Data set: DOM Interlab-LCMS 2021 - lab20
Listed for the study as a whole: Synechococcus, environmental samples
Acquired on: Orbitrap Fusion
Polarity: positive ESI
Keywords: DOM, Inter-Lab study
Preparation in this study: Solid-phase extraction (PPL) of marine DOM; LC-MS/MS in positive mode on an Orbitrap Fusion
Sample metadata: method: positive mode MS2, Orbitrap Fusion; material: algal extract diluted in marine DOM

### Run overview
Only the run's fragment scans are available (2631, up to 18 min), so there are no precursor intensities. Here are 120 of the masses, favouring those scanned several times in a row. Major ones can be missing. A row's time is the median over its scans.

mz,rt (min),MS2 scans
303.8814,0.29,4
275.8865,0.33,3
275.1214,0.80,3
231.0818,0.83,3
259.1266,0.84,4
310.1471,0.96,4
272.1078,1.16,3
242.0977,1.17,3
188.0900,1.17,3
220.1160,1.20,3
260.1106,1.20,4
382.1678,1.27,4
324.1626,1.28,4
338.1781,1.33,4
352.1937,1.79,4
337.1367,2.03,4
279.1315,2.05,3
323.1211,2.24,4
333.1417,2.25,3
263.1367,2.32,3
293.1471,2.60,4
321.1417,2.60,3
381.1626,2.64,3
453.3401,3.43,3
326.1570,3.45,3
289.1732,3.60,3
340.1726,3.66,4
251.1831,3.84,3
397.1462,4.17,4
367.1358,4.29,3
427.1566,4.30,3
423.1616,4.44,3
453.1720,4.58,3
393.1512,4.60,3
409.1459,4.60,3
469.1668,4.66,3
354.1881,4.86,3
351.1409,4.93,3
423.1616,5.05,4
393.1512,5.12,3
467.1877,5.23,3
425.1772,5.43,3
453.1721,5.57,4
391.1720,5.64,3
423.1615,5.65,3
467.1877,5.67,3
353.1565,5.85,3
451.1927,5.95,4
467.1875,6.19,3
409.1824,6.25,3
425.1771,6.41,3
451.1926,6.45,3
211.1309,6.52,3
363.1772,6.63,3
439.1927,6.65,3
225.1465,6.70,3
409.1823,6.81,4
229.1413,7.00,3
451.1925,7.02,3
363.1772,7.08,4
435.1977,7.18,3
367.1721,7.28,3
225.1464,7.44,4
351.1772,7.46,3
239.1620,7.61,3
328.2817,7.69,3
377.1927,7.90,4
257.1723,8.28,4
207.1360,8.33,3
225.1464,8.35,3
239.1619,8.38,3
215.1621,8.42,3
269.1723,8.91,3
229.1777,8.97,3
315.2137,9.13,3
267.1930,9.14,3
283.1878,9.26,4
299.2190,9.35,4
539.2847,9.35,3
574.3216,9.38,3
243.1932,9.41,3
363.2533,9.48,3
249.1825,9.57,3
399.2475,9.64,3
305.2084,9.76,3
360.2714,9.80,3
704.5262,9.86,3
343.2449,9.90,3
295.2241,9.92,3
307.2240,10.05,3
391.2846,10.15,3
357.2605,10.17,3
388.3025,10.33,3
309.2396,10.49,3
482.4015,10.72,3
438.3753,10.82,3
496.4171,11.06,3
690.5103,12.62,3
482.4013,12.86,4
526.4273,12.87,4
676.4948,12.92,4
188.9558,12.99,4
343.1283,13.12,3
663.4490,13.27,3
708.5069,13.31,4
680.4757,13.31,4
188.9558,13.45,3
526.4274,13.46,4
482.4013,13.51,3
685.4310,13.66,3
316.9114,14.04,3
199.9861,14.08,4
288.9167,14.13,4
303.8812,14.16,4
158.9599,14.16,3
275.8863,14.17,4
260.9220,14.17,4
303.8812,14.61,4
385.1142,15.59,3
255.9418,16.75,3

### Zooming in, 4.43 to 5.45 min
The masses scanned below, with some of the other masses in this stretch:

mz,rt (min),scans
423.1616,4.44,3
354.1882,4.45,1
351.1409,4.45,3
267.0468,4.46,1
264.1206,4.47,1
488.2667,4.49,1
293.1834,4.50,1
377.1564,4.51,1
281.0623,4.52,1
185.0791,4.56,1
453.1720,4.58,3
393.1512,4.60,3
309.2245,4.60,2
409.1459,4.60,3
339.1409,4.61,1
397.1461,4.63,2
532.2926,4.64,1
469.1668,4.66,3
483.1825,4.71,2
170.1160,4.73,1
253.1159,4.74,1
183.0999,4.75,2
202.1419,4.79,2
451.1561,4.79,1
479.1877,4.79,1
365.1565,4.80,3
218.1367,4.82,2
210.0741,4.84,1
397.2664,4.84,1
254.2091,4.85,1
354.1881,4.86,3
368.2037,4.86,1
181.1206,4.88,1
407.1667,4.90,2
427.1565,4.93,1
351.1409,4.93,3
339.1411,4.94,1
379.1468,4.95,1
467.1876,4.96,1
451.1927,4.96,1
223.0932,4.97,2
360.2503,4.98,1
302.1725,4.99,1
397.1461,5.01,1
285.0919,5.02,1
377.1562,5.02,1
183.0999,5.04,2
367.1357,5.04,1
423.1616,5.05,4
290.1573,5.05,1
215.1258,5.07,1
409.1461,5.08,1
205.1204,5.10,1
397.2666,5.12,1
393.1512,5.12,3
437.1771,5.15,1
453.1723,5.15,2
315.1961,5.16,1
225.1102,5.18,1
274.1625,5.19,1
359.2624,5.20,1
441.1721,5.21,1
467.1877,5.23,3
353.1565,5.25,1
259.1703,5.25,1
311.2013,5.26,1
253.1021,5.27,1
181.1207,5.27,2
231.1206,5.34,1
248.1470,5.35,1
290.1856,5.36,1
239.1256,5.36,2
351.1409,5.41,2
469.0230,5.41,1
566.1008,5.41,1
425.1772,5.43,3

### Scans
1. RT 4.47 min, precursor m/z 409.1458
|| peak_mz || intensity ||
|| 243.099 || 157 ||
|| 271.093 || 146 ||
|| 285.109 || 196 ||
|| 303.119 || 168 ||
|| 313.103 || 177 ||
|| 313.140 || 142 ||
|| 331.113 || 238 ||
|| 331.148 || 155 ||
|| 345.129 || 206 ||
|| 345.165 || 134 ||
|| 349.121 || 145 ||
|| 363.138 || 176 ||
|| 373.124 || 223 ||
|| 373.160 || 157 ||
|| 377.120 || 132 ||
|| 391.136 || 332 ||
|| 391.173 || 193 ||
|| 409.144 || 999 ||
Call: Composition C20H25O9+; not identified further.
Fragment ions: 243.099 C15H15O3+ (C5H10O6 lost); 271.093 C16H15O4+ (C4H10O5 lost); 285.109 C17H17O4+ (C3H8O5 lost); 303.119 C17H19O5+ (C3H6O4 lost); 313.103 C18H17O5+; 313.140 C19H21O4+ (CH4O5 lost); 331.113 C18H19O6+ (C2H6O3 lost); 373.124 C20H21O7+ (2 H2O lost); 391.136 C20H23O8+ (H2O lost); 409.144 C20H25O9+ precursor

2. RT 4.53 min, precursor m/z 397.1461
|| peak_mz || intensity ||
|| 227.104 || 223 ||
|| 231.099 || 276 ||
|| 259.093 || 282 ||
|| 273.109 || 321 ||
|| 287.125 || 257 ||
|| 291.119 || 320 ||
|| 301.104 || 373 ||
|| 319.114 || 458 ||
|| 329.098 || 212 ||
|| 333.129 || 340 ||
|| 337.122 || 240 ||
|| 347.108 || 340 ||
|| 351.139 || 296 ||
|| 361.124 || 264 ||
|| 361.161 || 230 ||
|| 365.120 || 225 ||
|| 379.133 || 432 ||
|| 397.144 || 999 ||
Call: Likely formula C19H24O9 ([M+H]+, ion C19H25O9+).
Fragment ions: 227.104 C15H15O2+ (C4H10O7 lost); 231.099 C14H15O3+ (C5H10O6 lost); 259.093 C15H15O4+ (C4H10O5 lost); 273.109 C16H17O4+ (C3H8O5 lost); 287.125 C17H19O4+ (C2H6O5 lost); 291.119 C16H19O5+ (C3H6O4 lost); 301.104 C17H17O5+; 319.114 C17H19O6+ (C2H6O3 lost); 329.098 C18H17O6+; 333.129 C18H21O6+ (CH2O2 + H2O lost); 361.124 C19H21O7+ (2 H2O lost); 365.120 C18H21O8+ (CH4O lost); 397.144 C19H25O9+ precursor

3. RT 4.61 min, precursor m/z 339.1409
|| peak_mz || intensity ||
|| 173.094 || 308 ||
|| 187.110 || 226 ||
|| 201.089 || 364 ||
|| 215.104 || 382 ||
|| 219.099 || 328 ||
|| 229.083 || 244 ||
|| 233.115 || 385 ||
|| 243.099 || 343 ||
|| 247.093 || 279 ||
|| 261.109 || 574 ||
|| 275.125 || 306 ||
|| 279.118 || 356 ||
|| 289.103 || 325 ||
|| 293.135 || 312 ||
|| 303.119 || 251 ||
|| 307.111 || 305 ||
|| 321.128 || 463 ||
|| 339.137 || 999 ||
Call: Neutral losses: 2 H2O to 303.119, CH2O2 to 293.135, CH2O2 + H2O to 275.125.

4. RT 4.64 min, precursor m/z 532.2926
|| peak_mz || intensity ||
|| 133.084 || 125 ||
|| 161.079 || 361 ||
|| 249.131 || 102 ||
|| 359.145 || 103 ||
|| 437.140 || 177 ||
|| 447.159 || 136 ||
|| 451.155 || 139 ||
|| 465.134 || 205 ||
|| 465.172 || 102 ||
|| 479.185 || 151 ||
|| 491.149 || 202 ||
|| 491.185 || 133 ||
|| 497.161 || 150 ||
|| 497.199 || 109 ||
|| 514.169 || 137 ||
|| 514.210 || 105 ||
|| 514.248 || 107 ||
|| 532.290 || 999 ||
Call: Fragments with one fitting formula: 161.079 C7H13O4+, 133.084 C6H13O3+.

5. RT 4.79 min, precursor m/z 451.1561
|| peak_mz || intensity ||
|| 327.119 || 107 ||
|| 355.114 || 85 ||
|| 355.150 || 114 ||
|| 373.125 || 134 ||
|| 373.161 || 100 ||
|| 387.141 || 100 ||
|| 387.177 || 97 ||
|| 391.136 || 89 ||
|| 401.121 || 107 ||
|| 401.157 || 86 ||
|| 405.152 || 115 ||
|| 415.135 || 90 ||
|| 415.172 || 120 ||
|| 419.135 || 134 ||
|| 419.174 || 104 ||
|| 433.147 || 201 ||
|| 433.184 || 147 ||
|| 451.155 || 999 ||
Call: Composition C22H27O10+; not identified further.

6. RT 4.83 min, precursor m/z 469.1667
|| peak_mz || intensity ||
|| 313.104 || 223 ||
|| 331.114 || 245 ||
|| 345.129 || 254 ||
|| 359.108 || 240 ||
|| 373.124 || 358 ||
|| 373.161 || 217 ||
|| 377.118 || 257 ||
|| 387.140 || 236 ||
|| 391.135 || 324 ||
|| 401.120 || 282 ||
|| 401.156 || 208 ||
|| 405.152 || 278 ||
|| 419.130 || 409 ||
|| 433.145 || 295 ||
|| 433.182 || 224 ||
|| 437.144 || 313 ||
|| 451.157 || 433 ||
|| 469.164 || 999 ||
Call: Tentative composition C22H29O11+.
Fragment ions: 331.114 C18H19O6+ (C4H10O5 lost); 345.129 C19H21O6+ (C3H8O5 lost); 359.108 C19H19O7+; 373.124 C20H21O7+; 373.161 C21H25O6+ (CH4O5 lost); 387.140 C21H23O7+; 391.135 C20H23O8+ (C2H6O3 lost); 401.120 C21H21O8+; 419.130 C21H23O9+; 433.145 C22H25O9+ (2 H2O lost); 469.164 C22H29O11+ precursor

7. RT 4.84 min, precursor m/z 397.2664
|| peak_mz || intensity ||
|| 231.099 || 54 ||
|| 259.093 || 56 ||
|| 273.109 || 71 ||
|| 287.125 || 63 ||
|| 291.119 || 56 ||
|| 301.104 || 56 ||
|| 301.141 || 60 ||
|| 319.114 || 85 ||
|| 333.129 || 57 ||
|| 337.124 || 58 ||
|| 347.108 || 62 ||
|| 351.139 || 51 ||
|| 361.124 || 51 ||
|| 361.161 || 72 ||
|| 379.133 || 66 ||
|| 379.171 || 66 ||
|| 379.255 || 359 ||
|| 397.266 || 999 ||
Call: Tentative formulas, best first: C21H37N2O5+, score 0.44. Neutral losses: H2O to 379.255.

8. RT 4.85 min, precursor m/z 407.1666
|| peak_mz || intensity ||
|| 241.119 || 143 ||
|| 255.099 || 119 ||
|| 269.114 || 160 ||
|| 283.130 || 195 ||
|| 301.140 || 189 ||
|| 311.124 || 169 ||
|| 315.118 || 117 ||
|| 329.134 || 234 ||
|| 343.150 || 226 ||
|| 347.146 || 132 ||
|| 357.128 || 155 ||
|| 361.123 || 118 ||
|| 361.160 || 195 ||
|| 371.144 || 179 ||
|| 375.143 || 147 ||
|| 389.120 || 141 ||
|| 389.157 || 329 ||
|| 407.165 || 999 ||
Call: Likely formula C21H26O8 ([M+H]+, ion C21H27O8+).
Fragment ions: 241.119 C16H17O2+ (C5H10O6 lost); 255.099 C16H15O3+ (C5H12O5 lost); 269.114 C17H17O3+ (C4H10O5 lost); 283.130 C18H19O3+ (C3H8O5 lost); 301.140 C18H21O4+ (C3H6O4 lost); 311.124 C19H19O4+; 329.134 C19H21O5+ (C2H6O3 lost); 343.150 C20H23O5+ (CH2O2 + H2O lost); 361.160 C20H25O6+ (CH2O2 lost); 371.144 C21H23O6+ (2 H2O lost); 407.165 C21H27O8+ precursor

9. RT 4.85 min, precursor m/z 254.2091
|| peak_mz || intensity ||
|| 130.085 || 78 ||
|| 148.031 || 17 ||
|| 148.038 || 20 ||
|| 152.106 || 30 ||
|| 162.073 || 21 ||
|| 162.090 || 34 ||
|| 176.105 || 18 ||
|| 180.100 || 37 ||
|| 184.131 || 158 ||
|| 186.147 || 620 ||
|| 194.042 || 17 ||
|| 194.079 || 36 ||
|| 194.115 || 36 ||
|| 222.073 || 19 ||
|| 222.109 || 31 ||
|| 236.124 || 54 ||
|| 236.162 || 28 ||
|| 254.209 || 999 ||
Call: Tentative composition C15H28NO2+.
Fragment ions: 130.085 C6H12NO2+ (C9H16 lost); 152.106 C9H14NO+ (C6H14O lost); 184.131 C10H18NO2+ (C5H10 lost); 186.147 C10H20NO2+ (C5H8 lost); 254.209 C15H28NO2+ precursor

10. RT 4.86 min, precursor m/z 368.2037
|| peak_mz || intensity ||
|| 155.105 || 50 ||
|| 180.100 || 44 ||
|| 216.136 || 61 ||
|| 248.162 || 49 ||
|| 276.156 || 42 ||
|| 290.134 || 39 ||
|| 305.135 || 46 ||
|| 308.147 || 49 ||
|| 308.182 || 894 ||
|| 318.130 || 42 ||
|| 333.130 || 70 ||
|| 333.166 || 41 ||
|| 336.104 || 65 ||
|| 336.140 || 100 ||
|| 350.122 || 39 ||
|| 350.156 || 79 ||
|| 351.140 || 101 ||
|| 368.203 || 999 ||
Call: Likely formula C19H29NO6 ([M+H]+, ion C19H30NO6+).
Fragment ions: 155.105 C9H15O2+; 180.100 C10H14NO2+ (C9H16O4 lost); 216.136 C14H18NO+ (C5H12O5 lost); 248.162 C15H22NO2+ (C4H8O4 lost); 276.156 C16H22NO3+ (C3H8O3 lost); 305.135 C17H21O5+; 308.147 C16H22NO5+ (C3H8O lost); 308.182 C17H26NO4+ (C2H4O2 lost); 333.166 C19H25O5+ (H2O + NH3 lost); 368.203 C19H30NO6+ precursor

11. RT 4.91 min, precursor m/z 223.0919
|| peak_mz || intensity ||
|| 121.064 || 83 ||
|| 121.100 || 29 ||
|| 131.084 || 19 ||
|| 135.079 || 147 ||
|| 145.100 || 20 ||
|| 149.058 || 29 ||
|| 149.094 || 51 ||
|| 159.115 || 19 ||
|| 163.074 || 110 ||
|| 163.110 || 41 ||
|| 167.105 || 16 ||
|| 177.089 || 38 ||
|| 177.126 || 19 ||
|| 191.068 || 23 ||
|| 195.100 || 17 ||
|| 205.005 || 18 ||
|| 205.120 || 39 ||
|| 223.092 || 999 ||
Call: Likely formula C10H16O4 ([M+Na]+, ion C10H16NaO4+).
Fragment ions: 121.064 C8H9O+; 121.100 C9H13+ (CH3NaO4 lost); 131.084 C10H11+; 135.079 C9H11O+; 149.058 C9H9O2+; 149.094 C10H13O+; 163.074 C10H11O2+; 223.092 C10H16NaO4+ precursor
Ranked candidates for C10H16O4 [M+Na]+: Camphoric acid, CC1(C(=O)O)CCC(C(=O)O)C1(C)C: 0.09; not listed: 0.91

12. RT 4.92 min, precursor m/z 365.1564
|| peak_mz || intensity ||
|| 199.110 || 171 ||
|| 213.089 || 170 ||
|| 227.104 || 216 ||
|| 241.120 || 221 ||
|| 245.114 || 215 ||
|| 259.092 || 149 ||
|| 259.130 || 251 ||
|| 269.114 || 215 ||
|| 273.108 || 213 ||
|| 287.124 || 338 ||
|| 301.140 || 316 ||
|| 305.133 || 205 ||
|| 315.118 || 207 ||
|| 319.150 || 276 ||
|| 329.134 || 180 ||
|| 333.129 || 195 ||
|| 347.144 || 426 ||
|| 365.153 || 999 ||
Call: Neutral losses: CH4O to 333.129, 2 H2O to 329.134, CH2O2 to 319.150, CH2O2 + H2O to 301.140.

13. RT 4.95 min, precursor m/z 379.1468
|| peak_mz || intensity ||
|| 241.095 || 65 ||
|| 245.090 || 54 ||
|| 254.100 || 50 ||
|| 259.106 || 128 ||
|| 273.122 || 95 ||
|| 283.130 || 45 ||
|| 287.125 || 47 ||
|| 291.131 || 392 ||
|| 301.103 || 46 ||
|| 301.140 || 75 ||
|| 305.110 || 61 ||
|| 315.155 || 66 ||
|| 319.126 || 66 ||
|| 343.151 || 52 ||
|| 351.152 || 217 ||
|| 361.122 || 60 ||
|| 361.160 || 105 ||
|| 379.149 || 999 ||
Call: Tentative formulas, best first: C18H23N2O7+, score 0.36. Neutral losses: CO to 351.152, C2H4O2 to 319.126.

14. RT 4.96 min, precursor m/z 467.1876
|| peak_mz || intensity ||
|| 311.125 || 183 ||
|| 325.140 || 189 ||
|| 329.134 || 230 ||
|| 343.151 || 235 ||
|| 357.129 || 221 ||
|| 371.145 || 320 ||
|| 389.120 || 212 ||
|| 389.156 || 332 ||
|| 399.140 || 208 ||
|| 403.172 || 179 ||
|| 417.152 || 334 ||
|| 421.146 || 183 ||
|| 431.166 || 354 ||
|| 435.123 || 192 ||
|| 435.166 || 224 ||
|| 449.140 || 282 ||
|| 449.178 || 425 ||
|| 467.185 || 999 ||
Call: Likely formula C23H30O10 ([M+H]+, ion C23H31O10+).
Fragment ions: 325.140 C20H21O4+; 329.134 C19H21O5+ (C4H10O5 lost); 343.151 C20H23O5+ (C3H8O5 lost); 357.129 C20H21O6+; 371.145 C21H23O6+; 389.120 C20H21O8+; 389.156 C21H25O7+ (C2H6O3 lost); 399.140 C22H23O7+; 403.172 C22H27O7+ (CH2O2 + H2O lost); 431.166 C23H27O8+ (2 H2O lost); 467.185 C23H31O10+ precursor

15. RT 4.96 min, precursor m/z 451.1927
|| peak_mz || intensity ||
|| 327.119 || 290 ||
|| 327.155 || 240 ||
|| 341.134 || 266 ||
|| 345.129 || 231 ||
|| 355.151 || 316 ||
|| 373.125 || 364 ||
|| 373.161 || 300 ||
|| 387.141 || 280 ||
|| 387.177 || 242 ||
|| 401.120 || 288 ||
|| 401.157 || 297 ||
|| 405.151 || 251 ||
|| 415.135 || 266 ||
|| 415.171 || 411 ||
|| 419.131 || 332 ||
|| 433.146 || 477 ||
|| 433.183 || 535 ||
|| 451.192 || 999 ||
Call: Likely formula C23H30O9 ([M+H]+, ion C23H31O9+).
Fragment ions: 327.155 C20H23O4+ (C3H8O5 lost); 341.134 C20H21O5+; 345.129 C19H21O6+ (C4H10O3 lost); 355.151 C21H23O5+; 373.125 C20H21O7+; 373.161 C21H25O6+ (C2H6O3 lost); 387.141 C21H23O7+; 387.177 C22H27O6+ (CH2O2 + H2O lost); 405.151 C21H25O8+ (C2H6O lost); 415.171 C23H27O7+ (2 H2O lost); 451.192 C23H31O9+ precursor

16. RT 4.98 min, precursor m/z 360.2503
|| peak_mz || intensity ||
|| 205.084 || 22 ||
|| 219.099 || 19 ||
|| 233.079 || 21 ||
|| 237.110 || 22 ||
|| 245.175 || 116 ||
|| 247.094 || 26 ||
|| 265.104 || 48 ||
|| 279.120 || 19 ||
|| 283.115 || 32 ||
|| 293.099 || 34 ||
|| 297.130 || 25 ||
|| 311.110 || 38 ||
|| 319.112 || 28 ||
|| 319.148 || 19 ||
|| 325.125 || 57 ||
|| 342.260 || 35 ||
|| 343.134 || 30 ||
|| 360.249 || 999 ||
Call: Tentative composition C22H34NO3+.

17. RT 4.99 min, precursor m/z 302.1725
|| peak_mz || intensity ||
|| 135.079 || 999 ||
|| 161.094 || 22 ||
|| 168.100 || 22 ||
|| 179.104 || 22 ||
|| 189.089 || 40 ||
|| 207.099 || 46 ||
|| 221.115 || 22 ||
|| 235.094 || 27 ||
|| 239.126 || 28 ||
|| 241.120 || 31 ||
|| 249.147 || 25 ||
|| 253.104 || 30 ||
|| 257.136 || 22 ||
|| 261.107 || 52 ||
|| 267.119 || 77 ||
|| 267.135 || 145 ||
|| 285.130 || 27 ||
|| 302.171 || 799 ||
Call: [M+NH4]+ of C18H20O3; a weak lead is 4-[2-[4-(oxiran-2-ylmethoxy)phenyl]propan-2-yl]phenol, CC(C)(c1ccc(O)cc1)c1ccc(OCC2CO2)cc1 or something close to it.
Fragment ions: 135.079 C9H11O+ (C9H13NO2 lost); 189.089 C12H13O2+ (C6H11NO lost); 207.099 C12H15O3+ (C6H9N lost); 267.135 C18H19O2+ (H2O + NH3 lost); 302.171 C18H24NO3+ precursor
Ranked candidates for C18H20O3 [M+NH4]+: 4-[2-[4-(oxiran-2-ylmethoxy)phenyl]propan-2-yl]phenol, CC(C)(c1ccc(O)cc1)c1ccc(OCC2CO2)cc1: 0.27; not listed: 0.73

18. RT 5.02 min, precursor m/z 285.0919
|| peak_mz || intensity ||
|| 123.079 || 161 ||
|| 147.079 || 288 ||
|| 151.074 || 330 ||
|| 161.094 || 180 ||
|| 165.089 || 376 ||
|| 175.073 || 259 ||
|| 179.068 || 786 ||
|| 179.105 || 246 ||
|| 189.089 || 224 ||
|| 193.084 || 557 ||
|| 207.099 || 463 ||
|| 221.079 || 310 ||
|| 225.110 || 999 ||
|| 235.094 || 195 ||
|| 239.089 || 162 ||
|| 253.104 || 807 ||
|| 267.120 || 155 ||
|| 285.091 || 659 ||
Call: Fragments with one fitting formula: 123.079 C8H11O+.

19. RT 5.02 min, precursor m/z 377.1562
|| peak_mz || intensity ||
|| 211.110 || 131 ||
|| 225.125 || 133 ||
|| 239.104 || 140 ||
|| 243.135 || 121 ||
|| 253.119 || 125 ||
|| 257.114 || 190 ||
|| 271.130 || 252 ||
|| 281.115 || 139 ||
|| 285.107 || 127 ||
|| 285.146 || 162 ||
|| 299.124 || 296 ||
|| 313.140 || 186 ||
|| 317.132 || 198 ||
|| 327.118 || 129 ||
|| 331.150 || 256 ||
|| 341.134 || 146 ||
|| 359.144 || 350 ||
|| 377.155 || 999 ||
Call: Likely formula C20H24O7 ([M+H]+, ion C20H25O7+).
Fragment ions: 211.110 C15H15O+ (C5H10O6 lost); 225.125 C16H17O+ (C4H8O6 lost); 239.104 C16H15O2+ (C4H10O5 lost); 243.135 C16H19O2+ (C4H6O5 lost); 253.119 C17H17O2+ (C3H8O5 lost); 257.114 C16H17O3+ (C4H8O4 lost); 271.130 C17H19O3+ (C3H6O4 lost); 281.115 C18H17O3+; 285.146 C18H21O3+ (C2H4O4 lost); 299.124 C18H19O4+ (C2H6O3 lost); 313.140 C19H21O4+ (CH2O2 + H2O lost); 331.150 C19H23O5+ (CH2O2 lost); 341.134 C20H21O5+ (2 H2O lost); 377.155 C20H25O7+ precursor

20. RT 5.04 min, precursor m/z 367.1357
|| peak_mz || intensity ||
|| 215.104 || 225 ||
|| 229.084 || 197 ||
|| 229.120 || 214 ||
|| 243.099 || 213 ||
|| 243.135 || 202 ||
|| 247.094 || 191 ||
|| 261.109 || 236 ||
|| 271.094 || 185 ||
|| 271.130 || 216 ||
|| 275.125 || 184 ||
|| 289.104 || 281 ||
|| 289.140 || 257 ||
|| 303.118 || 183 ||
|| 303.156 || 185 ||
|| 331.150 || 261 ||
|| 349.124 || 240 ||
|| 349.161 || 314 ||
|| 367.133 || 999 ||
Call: Likely formula C18H22O8 ([M+H]+, ion C18H23O8+).
Fragment ions: 215.104 C14H15O2+ (C4H8O6 lost); 229.084 C14H13O3+ (C4H10O5 lost); 229.120 C15H17O2+ (C3H6O6 lost); 243.099 C15H15O3+ (C3H8O5 lost); 243.135 C16H19O2+ (C2H4O6 lost); 247.094 C14H15O4+ (C4H8O4 lost); 261.109 C15H17O4+ (C3H6O4 lost); 271.094 C16H15O4+; 271.130 C17H19O3+ (CH4O5 lost); 275.125 C16H19O4+ (C2H4O4 lost); 289.104 C16H17O5+ (C2H6O3 lost); 289.140 C17H21O4+ (CH2O4 lost); 349.124 C18H21O7+ (H2O lost); 367.133 C18H23O8+ precursor

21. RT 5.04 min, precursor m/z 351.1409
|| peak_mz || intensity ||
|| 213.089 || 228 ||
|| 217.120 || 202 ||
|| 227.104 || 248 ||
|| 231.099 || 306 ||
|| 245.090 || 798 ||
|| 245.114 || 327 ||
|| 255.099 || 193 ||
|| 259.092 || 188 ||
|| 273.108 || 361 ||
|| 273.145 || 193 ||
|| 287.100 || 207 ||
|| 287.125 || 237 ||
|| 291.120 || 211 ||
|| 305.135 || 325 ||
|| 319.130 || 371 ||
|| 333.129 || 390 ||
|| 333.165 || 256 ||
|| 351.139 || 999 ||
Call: Likely formula C18H22O7 ([M+H]+, ion C18H23O7+).
Fragment ions: 213.089 C14H13O2+ (C4H10O5 lost); 217.120 C14H17O2+ (C4H6O5 lost); 227.104 C15H15O2+ (C3H8O5 lost); 231.099 C14H15O3+ (C4H8O4 lost); 245.114 C15H17O3+ (C3H6O4 lost); 255.099 C16H15O3+; 273.145 C17H21O3+ (CH2O4 lost); 287.125 C17H19O4+ (CH2O2 + H2O lost); 291.120 C16H19O5+ (C2H4O2 lost); 305.135 C17H21O5+ (CH2O2 lost); 333.129 C18H21O6+ (H2O lost); 351.139 C18H23O7+ precursor

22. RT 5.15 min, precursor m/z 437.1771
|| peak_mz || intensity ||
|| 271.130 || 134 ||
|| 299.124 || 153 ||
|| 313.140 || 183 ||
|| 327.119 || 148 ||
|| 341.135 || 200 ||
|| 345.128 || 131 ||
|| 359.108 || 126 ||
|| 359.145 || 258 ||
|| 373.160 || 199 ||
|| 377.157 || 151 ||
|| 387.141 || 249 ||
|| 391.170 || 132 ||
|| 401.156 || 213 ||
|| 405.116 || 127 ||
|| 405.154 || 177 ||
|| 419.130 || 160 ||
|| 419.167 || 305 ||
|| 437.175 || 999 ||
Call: Likely formula C22H28O9 ([M+H]+, ion C22H29O9+).
Fragment ions: 271.130 C17H19O3+ (C5H10O6 lost); 299.124 C18H19O4+ (C4H10O5 lost); 313.140 C19H21O4+ (C3H8O5 lost); 327.119 C19H19O5+; 341.135 C20H21O5+; 359.108 C19H19O7+; 359.145 C20H23O6+ (C2H6O3 lost); 373.160 C21H25O6+ (CH2O2 + H2O lost); 387.141 C21H23O7+; 391.170 C21H27O7+ (CH2O2 lost); 401.156 C22H25O7+ (2 H2O lost); 437.175 C22H29O9+ precursor

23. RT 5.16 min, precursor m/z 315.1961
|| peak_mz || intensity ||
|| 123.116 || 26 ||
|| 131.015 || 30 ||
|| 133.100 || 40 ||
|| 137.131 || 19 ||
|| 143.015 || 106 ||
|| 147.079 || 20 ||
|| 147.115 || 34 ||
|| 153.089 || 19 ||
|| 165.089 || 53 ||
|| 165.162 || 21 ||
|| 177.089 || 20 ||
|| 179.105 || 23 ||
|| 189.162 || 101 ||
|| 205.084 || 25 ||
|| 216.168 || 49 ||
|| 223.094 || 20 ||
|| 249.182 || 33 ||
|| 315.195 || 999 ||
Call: Tentative formulas, best first: C17H31O3S+, score 0.42. Fragments with one fitting formula: 165.162 C12H21+, 153.089 C9H13O2+, 137.131 C10H17+, 133.100 C10H13+, 123.116 C9H15+.

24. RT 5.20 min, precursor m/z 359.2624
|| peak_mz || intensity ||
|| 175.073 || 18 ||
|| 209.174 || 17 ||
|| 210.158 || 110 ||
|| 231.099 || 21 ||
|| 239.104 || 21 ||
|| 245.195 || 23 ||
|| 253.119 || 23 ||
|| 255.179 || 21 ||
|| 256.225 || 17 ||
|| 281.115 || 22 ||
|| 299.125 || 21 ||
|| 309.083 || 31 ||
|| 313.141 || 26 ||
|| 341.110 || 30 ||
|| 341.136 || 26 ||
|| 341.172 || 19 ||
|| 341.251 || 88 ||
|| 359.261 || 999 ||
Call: Tentative formulas, best first: C17H35N4O4+, score 0.51. The first would be C17H34N4O4 as [M+H]+. Assuming C17H35N4O4+: fragments: 341.251 C17H33N4O3+, 256.225 C15H30NO2+, 255.179 C12H23N4O2+, 245.195 C11H25N4O2+, 210.158 C11H20N3O+, 209.174 C11H21N4+, 175.073 C11H11O2+. Neutral losses: H2O to 341.251.

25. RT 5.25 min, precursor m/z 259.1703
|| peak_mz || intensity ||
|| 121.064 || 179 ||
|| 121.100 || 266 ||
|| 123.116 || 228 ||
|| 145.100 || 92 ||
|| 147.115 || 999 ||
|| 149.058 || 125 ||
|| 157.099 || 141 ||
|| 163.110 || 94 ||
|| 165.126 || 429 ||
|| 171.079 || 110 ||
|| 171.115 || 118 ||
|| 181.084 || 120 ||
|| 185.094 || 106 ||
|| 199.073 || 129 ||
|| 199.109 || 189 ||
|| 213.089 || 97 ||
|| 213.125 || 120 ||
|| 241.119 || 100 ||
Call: Tentative formulas, best first: C14H27O2S+, score 0.23. Fragments with one fitting formula: 123.116 C9H15+.

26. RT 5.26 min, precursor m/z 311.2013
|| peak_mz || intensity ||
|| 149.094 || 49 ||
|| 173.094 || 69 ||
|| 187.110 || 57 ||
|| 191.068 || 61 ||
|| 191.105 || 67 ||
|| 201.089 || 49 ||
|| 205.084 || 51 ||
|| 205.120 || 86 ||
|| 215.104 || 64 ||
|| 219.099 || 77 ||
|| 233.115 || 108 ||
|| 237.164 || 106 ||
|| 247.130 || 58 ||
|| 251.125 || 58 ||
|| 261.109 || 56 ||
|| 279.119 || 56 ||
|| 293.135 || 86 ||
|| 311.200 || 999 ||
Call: Fragments with one fitting formula: 149.094 C10H13O+.

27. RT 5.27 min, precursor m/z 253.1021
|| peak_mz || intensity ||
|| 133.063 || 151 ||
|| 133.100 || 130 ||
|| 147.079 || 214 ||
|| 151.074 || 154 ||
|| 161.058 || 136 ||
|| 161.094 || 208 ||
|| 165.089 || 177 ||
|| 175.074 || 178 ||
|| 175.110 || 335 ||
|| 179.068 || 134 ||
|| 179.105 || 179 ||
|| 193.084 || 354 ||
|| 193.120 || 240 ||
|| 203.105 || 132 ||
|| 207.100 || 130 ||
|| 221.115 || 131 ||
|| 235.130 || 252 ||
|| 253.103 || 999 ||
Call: Likely formula C11H18O5 ([M+Na]+, ion C11H18NaO5+).
Fragment ions: 133.063 C9H9O+; 133.100 C10H13+; 147.079 C10H11O+; 151.074 C9H11O2+; 161.058 C10H9O2+; 161.094 C11H13O+; 165.089 C10H13O2+; 175.074 C11H11O2+; 179.068 C10H11O3+; 179.105 C11H15O2+; 193.084 C11H13O3+; 253.103 C11H18NaO5+ precursor

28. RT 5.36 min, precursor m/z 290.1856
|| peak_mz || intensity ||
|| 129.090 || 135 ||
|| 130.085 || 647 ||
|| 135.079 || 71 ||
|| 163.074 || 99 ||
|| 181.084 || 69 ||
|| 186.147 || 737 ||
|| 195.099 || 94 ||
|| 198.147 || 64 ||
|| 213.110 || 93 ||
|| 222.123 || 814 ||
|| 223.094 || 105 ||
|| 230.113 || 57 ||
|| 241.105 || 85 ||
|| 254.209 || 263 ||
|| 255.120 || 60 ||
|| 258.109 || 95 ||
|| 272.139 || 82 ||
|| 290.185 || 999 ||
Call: Reads as calcium adduct ion (CaC12H30N2O3+).

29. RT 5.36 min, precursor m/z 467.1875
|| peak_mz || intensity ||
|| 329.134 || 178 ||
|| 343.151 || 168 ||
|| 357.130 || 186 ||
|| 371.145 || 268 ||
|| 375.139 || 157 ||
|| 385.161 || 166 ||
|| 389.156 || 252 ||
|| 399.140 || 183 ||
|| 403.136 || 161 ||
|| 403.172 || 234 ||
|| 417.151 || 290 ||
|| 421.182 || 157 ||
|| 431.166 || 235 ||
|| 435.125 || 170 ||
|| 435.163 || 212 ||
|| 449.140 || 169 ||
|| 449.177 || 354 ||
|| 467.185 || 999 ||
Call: Likely formula C23H30O10 ([M+H]+, ion C23H31O10+).
Fragment ions: 329.134 C19H21O5+ (C4H10O5 lost); 343.151 C20H23O5+ (C3H8O5 lost); 357.130 C20H21O6+; 371.145 C21H23O6+; 375.139 C20H23O7+ (C3H8O3 lost); 385.161 C22H25O6+; 389.156 C21H25O7+ (C2H6O3 lost); 399.140 C22H23O7+; 403.136 C21H23O8+; 403.172 C22H27O7+ (CH2O2 + H2O lost); 421.182 C22H29O8+ (CH2O2 lost); 431.166 C23H27O8+ (2 H2O lost); 449.177 C23H29O9+ (H2O lost); 467.185 C23H31O10+ precursor

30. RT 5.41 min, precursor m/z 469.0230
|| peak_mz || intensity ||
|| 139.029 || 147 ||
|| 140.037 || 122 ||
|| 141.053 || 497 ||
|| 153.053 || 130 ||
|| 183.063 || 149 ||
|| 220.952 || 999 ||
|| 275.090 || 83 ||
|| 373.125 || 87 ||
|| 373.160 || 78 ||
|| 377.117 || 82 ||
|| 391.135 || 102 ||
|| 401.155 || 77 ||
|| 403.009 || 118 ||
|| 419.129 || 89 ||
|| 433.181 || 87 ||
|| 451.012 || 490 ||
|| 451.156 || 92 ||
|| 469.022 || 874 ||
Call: Neutral losses: H2O to 451.012. Fragments with one fitting formula: 153.053 C8H9O3+, 141.053 C7H9O3+.

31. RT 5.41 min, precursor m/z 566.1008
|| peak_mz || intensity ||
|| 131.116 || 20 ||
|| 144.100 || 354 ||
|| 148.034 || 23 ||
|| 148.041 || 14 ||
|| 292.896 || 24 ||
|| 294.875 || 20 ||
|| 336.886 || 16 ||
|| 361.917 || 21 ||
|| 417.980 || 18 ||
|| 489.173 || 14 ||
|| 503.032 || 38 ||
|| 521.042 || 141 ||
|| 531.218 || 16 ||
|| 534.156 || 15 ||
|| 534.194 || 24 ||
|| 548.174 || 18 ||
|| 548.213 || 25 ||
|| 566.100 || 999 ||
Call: Neutral losses: C2H7N to 521.042. Fragments with one fitting formula: 144.100 C7H14NO2+, 131.116 C6H15N2O+.

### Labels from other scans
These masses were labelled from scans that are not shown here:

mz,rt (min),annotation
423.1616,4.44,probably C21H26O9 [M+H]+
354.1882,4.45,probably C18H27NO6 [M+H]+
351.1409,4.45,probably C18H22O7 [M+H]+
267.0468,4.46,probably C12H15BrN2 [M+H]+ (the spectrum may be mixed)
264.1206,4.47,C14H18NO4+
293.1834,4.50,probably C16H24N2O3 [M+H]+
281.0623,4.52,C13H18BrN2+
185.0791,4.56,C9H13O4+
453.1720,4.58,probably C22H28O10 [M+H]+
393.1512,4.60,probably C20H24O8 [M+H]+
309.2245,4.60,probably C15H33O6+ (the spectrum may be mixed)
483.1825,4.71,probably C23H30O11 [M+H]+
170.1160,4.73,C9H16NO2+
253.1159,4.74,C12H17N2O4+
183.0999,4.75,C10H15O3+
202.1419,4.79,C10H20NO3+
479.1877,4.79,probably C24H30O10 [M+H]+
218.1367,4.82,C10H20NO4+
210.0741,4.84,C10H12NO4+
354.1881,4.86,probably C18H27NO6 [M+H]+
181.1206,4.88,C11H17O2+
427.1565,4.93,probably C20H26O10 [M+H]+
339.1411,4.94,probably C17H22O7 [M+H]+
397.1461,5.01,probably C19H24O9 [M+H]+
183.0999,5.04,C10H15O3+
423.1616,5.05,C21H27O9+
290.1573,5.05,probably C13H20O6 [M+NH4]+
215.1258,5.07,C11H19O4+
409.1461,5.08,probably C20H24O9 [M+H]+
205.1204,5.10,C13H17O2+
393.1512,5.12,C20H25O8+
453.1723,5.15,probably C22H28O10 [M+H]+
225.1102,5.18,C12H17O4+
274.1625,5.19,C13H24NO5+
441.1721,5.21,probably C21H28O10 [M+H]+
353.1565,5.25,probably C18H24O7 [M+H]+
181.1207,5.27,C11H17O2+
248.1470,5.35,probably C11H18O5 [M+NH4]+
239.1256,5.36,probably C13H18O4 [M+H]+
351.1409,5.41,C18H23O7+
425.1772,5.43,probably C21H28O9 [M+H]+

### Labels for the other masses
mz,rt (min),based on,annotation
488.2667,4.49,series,"likely a PEG-type polymer or detergent, in a series 44.026 Da apart in neutral mass"
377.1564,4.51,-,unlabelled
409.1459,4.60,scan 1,C20H25O9+
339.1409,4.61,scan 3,unlabelled
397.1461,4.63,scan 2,probably C19H24O9 [M+H]+
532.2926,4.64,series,"likely a PEG-type polymer or detergent, in a series 44.026 Da apart in neutral mass"
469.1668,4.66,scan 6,tentatively C22H29O11+
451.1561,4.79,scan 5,probably C22H27O10+
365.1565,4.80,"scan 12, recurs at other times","unlabelled (perhaps background, or a peak's tail)"
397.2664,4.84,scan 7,unlabelled
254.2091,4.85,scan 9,tentatively C15H28NO2+
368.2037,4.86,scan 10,probably C19H29NO6 [M+H]+
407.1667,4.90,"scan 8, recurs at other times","probably C21H26O8 [M+H]+ (perhaps background, or a peak's tail)"
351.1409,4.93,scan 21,probably C18H22O7 [M+H]+
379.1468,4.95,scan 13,unlabelled
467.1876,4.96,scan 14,probably C23H30O10 [M+H]+
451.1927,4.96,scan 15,probably C23H30O9 [M+H]+
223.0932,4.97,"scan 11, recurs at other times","probably C10H16O4 [M+Na]+ (perhaps background, or a peak's tail)"
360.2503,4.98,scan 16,tentatively C22H34NO3+
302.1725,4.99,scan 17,"tentatively 4-[2-[4-(oxiran-2-ylmethoxy)phenyl]propan-2-yl]phenol or an isomer, C18H20O3 [M+NH4]+, usually a lab contaminant"
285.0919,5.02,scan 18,unlabelled
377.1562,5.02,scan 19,probably C20H24O7 [M+H]+
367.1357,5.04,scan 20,probably C18H22O8 [M+H]+
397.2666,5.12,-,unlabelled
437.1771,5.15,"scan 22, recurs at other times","probably C22H28O9 [M+H]+ (perhaps background, or a peak's tail)"
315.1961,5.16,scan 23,unlabelled
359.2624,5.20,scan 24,unlabelled
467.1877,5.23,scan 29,probably C23H30O10 [M+H]+
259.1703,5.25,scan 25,unlabelled
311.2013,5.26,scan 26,unlabelled
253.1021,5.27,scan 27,probably C11H18O5 [M+Na]+
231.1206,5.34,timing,probably [M+H]+ of the molecule that gives 253.1021 (C11H18O5)
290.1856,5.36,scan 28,probably a calcium adduct ion
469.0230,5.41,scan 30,unlabelled
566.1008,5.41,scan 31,unlabelled

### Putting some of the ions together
- At 5.27 min, 2 masses probably come from one molecule, C11H18O5: 253.1021 [M+Na]+ and 231.1206 [M+H]+.